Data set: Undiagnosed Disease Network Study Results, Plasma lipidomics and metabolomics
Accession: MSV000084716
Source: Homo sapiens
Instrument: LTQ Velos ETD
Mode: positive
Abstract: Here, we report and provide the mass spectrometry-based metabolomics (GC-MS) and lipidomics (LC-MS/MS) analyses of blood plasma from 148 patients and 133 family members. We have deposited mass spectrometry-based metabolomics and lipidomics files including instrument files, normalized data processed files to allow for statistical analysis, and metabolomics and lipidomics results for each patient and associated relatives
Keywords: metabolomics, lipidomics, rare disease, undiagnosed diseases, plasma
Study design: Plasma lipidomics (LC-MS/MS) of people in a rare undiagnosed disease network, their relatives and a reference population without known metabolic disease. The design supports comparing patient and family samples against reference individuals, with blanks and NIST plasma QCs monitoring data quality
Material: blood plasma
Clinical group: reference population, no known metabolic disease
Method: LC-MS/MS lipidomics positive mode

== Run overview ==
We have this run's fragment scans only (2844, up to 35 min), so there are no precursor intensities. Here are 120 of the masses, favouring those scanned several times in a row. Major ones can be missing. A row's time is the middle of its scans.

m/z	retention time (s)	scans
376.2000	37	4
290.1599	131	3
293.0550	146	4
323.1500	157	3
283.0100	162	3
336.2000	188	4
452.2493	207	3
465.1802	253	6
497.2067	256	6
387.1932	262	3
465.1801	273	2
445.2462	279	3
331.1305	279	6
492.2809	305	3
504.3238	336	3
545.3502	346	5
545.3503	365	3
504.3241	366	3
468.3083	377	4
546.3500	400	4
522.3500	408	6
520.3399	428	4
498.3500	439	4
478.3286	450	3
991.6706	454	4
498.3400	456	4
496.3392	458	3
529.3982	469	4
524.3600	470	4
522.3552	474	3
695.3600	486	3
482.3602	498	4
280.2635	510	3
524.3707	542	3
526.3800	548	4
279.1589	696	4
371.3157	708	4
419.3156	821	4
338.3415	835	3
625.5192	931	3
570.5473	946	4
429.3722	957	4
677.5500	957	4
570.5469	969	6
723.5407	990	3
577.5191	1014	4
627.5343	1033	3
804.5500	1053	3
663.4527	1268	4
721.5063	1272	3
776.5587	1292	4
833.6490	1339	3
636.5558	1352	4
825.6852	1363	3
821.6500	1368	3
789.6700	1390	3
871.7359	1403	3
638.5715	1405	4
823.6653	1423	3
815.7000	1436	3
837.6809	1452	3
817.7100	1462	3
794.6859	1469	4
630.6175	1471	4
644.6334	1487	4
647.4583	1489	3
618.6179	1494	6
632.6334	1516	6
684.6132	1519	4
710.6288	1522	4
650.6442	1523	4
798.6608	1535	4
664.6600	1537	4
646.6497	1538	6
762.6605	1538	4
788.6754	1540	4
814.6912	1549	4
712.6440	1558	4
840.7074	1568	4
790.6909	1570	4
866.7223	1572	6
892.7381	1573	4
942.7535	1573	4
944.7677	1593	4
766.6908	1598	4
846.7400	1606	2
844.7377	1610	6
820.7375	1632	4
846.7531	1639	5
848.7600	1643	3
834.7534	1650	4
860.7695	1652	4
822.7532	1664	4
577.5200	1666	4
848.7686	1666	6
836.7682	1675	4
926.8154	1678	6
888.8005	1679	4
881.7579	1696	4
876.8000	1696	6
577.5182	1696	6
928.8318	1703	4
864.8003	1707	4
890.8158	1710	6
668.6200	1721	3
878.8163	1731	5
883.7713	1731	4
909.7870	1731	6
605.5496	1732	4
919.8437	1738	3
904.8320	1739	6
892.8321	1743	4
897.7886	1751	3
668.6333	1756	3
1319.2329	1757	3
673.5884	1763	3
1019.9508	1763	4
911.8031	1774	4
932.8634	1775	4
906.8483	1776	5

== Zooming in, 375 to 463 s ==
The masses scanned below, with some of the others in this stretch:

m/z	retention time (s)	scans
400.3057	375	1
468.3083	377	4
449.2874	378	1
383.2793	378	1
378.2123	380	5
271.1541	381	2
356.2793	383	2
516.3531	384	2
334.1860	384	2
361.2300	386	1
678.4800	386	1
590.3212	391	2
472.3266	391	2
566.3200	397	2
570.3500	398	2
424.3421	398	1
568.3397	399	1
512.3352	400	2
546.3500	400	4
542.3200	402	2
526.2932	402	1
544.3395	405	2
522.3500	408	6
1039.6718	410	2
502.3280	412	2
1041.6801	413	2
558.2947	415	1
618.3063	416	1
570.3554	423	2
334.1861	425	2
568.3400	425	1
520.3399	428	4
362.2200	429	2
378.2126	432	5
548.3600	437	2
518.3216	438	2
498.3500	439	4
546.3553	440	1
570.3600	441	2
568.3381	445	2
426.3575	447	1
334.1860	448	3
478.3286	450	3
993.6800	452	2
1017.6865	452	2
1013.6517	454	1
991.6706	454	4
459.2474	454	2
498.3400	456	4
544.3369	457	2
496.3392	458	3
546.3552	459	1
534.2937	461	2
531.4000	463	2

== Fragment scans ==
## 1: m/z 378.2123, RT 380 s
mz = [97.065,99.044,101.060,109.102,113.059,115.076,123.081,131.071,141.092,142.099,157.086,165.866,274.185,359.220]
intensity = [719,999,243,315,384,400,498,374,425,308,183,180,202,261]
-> Tentative composition C17H32NO8+. The call may need more than this one scan. Confidence 0.68.
Assigned peaks:
157.086 = C8H13O3+
131.071 = C6H11O3+
123.081 = C8H11O+
115.076 = C6H11O2+
113.059 = C6H9O2+
109.102 = C8H13+
101.060 = C5H9O2+
99.044 = C5H7O2+
97.065 = C6H9O+

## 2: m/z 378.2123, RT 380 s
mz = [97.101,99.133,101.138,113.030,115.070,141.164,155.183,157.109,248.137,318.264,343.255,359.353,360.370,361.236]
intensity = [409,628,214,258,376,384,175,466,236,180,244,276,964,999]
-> Small ions: 141.164 C10H21+, 97.101 C7H13+. No formula scored well. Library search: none.

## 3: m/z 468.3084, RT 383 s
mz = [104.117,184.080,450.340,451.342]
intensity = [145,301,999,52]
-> Composition C22H47NO7P+; not identified further. A better scan would help confirm this. Much of the strong signal is not assigned to this ion.

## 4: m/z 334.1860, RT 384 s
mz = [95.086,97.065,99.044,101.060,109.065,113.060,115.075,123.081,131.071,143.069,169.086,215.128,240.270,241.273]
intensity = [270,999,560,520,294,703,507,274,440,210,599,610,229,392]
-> C15H28NO7+; most likely C15H24O7 as [M+NH4]+. No structure assigned. A better scan would help confirm this. Confidence 0.75.
Assigned peaks:
215.128 = C11H19O4+
169.086 = C9H13O3+
131.071 = C6H11O3+
123.081 = C8H11O+
115.075 = C6H11O2+
113.060 = C6H9O2+
109.065 = C7H9O+
101.060 = C5H9O2+
99.044 = C5H7O2+
97.065 = C6H9O+
95.086 = C7H11+

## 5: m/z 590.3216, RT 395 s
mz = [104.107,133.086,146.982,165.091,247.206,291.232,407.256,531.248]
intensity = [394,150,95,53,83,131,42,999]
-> Tentatively the lipid LPC 22:6 (C30H50NO7P, [M+Na]+). Confidence 0.64.
Assigned peaks:
531.248 = C27H41NaO7P+ loss of C3H9N
291.232 = C19H31O2+
247.206 = C17H27O+
165.091 = C10H13O2+
146.982 = C2H5NaO4P+
104.107 = C5H14NO+

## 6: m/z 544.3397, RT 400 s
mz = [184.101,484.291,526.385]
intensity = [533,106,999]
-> Tentative composition C28H51NO7P+. A better scan would help confirm this. Much of the strong signal is not assigned to this ion.

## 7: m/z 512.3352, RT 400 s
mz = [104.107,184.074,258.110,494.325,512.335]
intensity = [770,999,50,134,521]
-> Tentatively the lipid LPC 16:0;O (C24H50NO8P, [M+H]+). Confidence 0.97.
Assigned peaks:
512.335 = C24H51NO8P+ (precursor)
494.325 = C24H49NO7P+ loss of H2O
258.110 = C8H21NO6P+
184.074 = C5H15NO4P+
104.107 = C5H14NO+

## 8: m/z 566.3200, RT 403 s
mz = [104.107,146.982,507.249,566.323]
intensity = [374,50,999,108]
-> Likely the lipid LPC 20:4 (C28H50NO7P, [M+Na]+). Confidence 0.89.
Assigned peaks:
566.323 = C28H50NNaO7P+ (precursor)
507.249 = C25H41NaO7P+ loss of C3H9N
146.982 = C2H5NaO4P+
104.107 = C5H14NO+

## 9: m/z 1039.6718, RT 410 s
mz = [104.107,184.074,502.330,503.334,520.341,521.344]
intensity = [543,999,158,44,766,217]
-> Tentative composition C52H101N2O14P2+. Confidence 0.84.
Assigned peaks:
184.074 = C5H15NO4P+
104.107 = C5H14NO+

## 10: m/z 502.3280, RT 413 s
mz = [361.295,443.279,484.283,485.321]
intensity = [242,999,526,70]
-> Likely the lipid LPC O-18:4 (C26H48NO6P, [M+H]+). A better scan would help confirm this. Confidence 0.81.
Assigned peaks:
443.279 = C23H42NO5P+•

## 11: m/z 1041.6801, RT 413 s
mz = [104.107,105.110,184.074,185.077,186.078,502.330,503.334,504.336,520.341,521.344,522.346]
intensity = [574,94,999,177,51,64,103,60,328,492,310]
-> Tentative composition C52H101N2O14P2+. The selected precursor is its M+2 isotope peak. Confidence 0.71.

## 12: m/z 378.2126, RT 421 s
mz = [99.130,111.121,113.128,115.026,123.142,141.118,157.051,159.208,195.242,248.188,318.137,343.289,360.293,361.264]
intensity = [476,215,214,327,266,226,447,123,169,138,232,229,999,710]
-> Tentative composition C17H32NO8+. A better scan would help confirm this. Much of the strong signal is not assigned to this ion.

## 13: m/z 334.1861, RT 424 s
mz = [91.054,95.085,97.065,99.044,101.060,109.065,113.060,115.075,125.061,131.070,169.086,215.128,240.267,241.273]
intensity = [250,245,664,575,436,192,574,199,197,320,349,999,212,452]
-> C15H28NO7+; most likely C15H24O7 as [M+NH4]+. No structure assigned. A better scan would help confirm this. Confidence 0.75.
Assigned peaks:
215.128 = C11H19O4+
169.086 = C9H13O3+
131.070 = C6H11O3+
125.061 = C7H9O2+
115.075 = C6H11O2+
113.060 = C6H9O2+
109.065 = C7H9O+
101.060 = C5H9O2+
99.044 = C5H7O2+
97.065 = C6H9O+
95.085 = C7H11+
91.054 = C7H7+

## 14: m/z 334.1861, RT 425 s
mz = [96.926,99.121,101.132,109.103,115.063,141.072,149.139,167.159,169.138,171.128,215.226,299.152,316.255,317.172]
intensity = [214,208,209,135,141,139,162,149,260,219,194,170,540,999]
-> Composition C15H28NO7+; not identified further. A better scan would help confirm this. Much of the strong signal is not assigned to this ion.

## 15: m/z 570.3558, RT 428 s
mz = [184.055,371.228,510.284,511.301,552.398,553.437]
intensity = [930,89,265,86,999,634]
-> Tentative composition C30H53NO7P+. A better scan would help confirm this. Much of the strong signal is not assigned to this ion.

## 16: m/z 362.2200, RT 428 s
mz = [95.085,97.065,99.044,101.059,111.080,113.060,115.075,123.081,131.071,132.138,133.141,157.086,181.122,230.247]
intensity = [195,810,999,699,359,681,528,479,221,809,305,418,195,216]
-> Small ions: 157.086 C8H13O3+, 132.138 C7H18NO+, 131.071 C6H11O3+, 123.081 C8H11O+, 115.075 C6H11O2+, 113.060 C6H9O2+, 99.044 C5H7O2+, 95.085 C7H11+. No formula scored well. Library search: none.

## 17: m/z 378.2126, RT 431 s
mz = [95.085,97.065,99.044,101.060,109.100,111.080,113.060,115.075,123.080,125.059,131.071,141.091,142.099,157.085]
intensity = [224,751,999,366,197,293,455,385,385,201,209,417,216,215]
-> Tentative composition C17H32NO8+. A better scan would help confirm this. Confidence 0.66.
Assigned peaks:
157.085 = C8H13O3+
141.091 = C8H13O2+
131.071 = C6H11O3+
125.059 = C7H9O2+
123.080 = C8H11O+
115.075 = C6H11O2+
113.060 = C6H9O2+
111.080 = C7H11O+
109.100 = C8H13+
101.060 = C5H9O2+
99.044 = C5H7O2+
97.065 = C6H9O+
95.085 = C7H11+

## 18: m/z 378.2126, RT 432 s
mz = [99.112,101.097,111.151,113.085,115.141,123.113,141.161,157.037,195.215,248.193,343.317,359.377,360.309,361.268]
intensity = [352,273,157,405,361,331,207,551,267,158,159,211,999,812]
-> Tentative composition C17H32NO8+. A better scan would help confirm this. Much of the strong signal is not assigned to this ion.

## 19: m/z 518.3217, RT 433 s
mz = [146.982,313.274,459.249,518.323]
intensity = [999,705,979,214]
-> Tentatively the lipid LPC 16:0 (C24H50NO7P, [M+Na]+). Confidence 0.64.
Assigned peaks:
518.323 = C24H50NNaO7P+ (precursor)
459.249 = C21H41NaO7P+ loss of C3H9N
313.274 = C19H37O3+
146.982 = C2H5NaO4P+

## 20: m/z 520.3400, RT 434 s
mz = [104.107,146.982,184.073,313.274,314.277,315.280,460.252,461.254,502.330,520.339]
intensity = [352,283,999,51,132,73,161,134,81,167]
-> Tentatively the lipid LPC 18:2 (C26H50NO7P, [M+H]+). Confidence 0.53.
Assigned peaks:
520.339 = C26H51NO7P+ (precursor)
502.330 = C26H49NO6P+ loss of H2O
313.274 = C19H37O3+
184.073 = C5H15NO4P+
104.107 = C5H14NO+

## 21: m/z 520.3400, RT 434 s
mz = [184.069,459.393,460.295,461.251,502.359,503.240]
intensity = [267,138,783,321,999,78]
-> Composition C26H51NO7P+; not identified further. A better scan would help confirm this. Much of the strong signal is not assigned to this ion.

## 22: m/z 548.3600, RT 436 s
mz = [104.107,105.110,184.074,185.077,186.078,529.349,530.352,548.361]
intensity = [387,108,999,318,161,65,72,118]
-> Tentatively the lipid LPC 20:3 (C28H52NO7P, [M+H]+). The selected precursor is its M+2 isotope peak. Confidence 0.56.

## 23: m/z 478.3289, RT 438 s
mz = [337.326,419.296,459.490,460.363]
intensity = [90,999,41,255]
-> Composition C24H49NO6P+; not identified further. A better scan would help confirm this.

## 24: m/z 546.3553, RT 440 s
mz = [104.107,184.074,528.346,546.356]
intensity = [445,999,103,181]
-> LPC 20:3, C28H52NO7P, [M+H]+; lysophosphatidylcholine by its class-specific fragments. Double-bond position and branching are not determined.
Assigned peaks:
546.356 = C28H53NO7P+ (precursor)
528.346 = C28H51NO6P+ loss of H2O
184.074 = C5H15NO4P+
104.107 = C5H14NO+

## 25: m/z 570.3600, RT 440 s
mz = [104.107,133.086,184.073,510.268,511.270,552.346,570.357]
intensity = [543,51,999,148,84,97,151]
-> Small ions: 133.086 C6H13O3+, 104.107 C5H14NO+. Commonly read as 104.107 (choline), though other structures fit. No formula scored well. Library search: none.

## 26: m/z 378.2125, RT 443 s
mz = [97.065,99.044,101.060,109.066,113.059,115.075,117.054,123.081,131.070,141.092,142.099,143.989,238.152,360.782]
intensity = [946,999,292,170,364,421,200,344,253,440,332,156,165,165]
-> Tentative composition C17H32NO8+. The call may need more than this one scan. Confidence 0.55.
Assigned peaks:
141.092 = C8H13O2+
131.070 = C6H11O3+
123.081 = C8H11O+
117.054 = C5H9O3+
115.075 = C6H11O2+
113.059 = C6H9O2+
109.066 = C7H9O+
101.060 = C5H9O2+
99.044 = C5H7O2+
97.065 = C6H9O+

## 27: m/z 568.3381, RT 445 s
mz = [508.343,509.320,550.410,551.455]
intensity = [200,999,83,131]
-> Comes out with scan 24, and together they fit one molecule, C28H52NO7P, as [M+H]+ there and [M+Na]+ here. The ion is then C28H52NNaO7P+.

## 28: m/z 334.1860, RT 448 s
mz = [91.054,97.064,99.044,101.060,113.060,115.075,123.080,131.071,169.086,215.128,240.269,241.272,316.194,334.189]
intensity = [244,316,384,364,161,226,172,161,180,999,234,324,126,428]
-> Tentative composition C15H28NO7+. A better scan would help confirm this. Confidence 0.79.
Assigned peaks:
334.189 = C15H28NO7+ (precursor)
215.128 = C11H19O4+
169.086 = C9H13O3+
131.071 = C6H11O3+
123.080 = C8H11O+
115.075 = C6H11O2+
113.060 = C6H9O2+
101.060 = C5H9O2+
99.044 = C5H7O2+
97.064 = C6H9O+
91.054 = C7H7+

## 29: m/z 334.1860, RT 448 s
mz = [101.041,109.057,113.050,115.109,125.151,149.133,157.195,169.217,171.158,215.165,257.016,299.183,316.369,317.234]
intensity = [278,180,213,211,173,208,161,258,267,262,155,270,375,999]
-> Composition C15H28NO7+; not identified further. A better scan would help confirm this. Much of the strong signal is not assigned to this ion.

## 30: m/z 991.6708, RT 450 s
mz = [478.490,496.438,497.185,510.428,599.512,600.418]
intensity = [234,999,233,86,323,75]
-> Composition C48H101N2O14P2+; not identified further. A better scan would help confirm this. Confidence 0.97.
Assigned peaks:
600.418 = C29H64NO7P2+
510.428 = C27H61NO5P+

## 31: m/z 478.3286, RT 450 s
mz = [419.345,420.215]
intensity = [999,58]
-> Composition C24H49NO6P+; not identified further. A better scan would help confirm this.

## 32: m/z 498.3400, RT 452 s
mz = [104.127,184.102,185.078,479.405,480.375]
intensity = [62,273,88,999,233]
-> Tentative composition C27H48NO7+. A better scan would help confirm this. Much of the strong signal is not assigned to this ion.

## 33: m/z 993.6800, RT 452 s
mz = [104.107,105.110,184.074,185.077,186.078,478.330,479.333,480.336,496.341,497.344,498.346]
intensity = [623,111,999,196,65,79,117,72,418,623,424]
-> Tentative composition C48H101N2O14P2+. The selected precursor is its M+2 isotope peak. Confidence 0.64.

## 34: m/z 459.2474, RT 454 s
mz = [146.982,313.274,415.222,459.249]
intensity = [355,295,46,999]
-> [M+Na]+ of C21H41O7P; a weak lead is C=COP(=O)(O)OCC(O)COC(=O)CCCCCCCCCCCCCCC or something close to it. Confidence 0.51. Class: Glycerophospholipids.
Structure candidates for C21H41O7P [M+Na]+, most likely first:
C=COP(=O)(O)OCC(O)COC(=O)CCCCCCCCCCCCCCC: 0.25
CCCCCCCCCCCCCCCC(=O)OCC(O)COP1(=O)OCCO1 (in silico): 0.10
something else: 0.65
Assigned peaks:
459.249 = C21H41NaO7P+ (precursor)
415.222 = C19H37NaO6P+ loss of C2H4O
313.274 = C19H37O3+
146.982 = C2H5NaO4P+

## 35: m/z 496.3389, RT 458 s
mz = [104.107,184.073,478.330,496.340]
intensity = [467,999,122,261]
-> LPC 16:0, C24H50NO7P, [M+H]+; lysophosphatidylcholine by its class-specific fragments.
Assigned peaks:
496.340 = C24H51NO7P+ (precursor)
478.330 = C24H49NO6P+ loss of H2O
184.073 = C5H15NO4P+
104.107 = C5H14NO+

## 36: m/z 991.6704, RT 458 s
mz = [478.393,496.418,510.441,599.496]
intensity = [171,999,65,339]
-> Appears at about the same time as scan 35, and together they fit one molecule, C24H50NO7P, as [M+H]+ there and [2M+H]+ here. So this ion is probably C48H101N2O14P2+.

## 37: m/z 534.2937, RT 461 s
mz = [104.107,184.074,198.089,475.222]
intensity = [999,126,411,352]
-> Comes out with scan 35, and the two masses fit one molecule, C24H50NO7P, as [M+H]+ there and [M+K]+ here. Tentatively the lipid LPC 16:0 (C24H50NO7P, [M+K]+). Confidence 0.50.
Assigned peaks:
475.222 = C21H41KO7P+ loss of C3H9N
104.107 = C5H14NO+

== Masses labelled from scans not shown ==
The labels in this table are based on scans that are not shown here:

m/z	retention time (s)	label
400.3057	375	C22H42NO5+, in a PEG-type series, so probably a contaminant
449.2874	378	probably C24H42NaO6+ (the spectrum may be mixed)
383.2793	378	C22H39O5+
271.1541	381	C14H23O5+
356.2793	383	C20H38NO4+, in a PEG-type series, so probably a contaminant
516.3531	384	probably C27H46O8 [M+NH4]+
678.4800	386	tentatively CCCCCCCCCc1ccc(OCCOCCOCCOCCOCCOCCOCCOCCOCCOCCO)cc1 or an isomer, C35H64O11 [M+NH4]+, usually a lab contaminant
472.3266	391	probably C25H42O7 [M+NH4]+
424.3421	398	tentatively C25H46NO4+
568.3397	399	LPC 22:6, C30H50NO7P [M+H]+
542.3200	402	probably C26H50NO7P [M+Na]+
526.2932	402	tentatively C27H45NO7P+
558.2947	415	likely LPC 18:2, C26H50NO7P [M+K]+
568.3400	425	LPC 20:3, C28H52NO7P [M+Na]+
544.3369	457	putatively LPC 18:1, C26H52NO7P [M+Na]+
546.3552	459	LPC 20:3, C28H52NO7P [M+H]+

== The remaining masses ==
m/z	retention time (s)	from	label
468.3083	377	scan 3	probably C22H47NO7P+ (the spectrum may be mixed)
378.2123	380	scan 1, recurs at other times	tentatively C17H32NO8+ (perhaps background, or a peak's tail)
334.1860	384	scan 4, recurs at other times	probably C15H24O7 [M+NH4]+ (perhaps background, or a peak's tail)
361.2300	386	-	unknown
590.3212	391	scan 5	tentatively LPC 22:6, C30H50NO7P [M+Na]+
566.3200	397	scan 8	likely LPC 20:4, C28H50NO7P [M+Na]+
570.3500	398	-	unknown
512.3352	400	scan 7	tentatively LPC 16:0;O, C24H50NO8P [M+H]+
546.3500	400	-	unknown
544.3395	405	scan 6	tentatively C28H51NO7P+ (the spectrum may be mixed)
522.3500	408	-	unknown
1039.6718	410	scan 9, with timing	probably [2M+H]+ of the molecule that gives 558.2947 (likely LPC 18:2)
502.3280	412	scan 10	likely LPC O-18:4, C26H48NO6P [M+H]+
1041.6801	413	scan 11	perhaps an isotope peak of C52H101N2O14P2+
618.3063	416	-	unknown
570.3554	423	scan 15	tentatively C30H53NO7P+ (the spectrum may be mixed)
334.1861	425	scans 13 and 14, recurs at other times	probably C15H24O7 [M+NH4]+ (perhaps background, or a peak's tail)
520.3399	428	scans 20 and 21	tentatively LPC 18:2, C26H50NO7P [M+H]+
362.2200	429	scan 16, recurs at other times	unknown (perhaps background, or a peak's tail)
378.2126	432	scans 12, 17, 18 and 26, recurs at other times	tentatively C17H32NO8+ (the spectrum may be mixed) (perhaps background, or a peak's tail)
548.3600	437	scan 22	perhaps an isotope peak of C28H53NO7P+
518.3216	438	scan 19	tentatively LPC 16:0, C24H50NO7P [M+Na]+
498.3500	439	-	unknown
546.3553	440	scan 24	LPC 20:3, C28H52NO7P [M+H]+
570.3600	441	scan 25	unknown
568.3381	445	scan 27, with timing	probably [M+Na]+ of the molecule that gives 546.3553 (LPC 20:3)
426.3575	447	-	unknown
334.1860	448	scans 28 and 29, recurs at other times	tentatively C15H28NO7+ (perhaps background, or a peak's tail)
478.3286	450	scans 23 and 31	probably C24H49NO6P+
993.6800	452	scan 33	perhaps an isotope peak of C48H101N2O14P2+
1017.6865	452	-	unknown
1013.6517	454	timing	probably [2M+Na]+ of the molecule that gives 496.3392 (LPC 16:0)
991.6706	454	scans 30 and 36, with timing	probably [2M+H]+ of the molecule that gives 496.3392 (LPC 16:0)
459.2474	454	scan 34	tentatively C=COP(=O)(O)OCC(O)COC(=O)CCCCCCCCCCCCCCC or an isomer, C21H41O7P [M+Na]+
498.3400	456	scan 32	tentatively C27H48NO7+ (the spectrum may be mixed)
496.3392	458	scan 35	LPC 16:0, C24H50NO7P [M+H]+
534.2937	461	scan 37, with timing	probably [M+K]+ of the molecule that gives 496.3392 (LPC 16:0)
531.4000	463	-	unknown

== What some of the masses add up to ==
- At 415 s, 2 masses probably come from one molecule, likely LPC 18:2 (C26H50NO7P): 558.2947 [M+K]+ and 1039.6718 [2M+H]+.
- At 440 s, 2 masses probably come from one molecule, LPC 20:3 (C28H52NO7P): 546.3553 [M+H]+ and 568.3381 [M+Na]+.
- At 458 s, 4 masses probably come from one molecule, LPC 16:0 (C24H50NO7P): 496.3392 [M+H]+, 534.2937 [M+K]+, 991.6706 [2M+H]+ and 1013.6517 [2M+Na]+.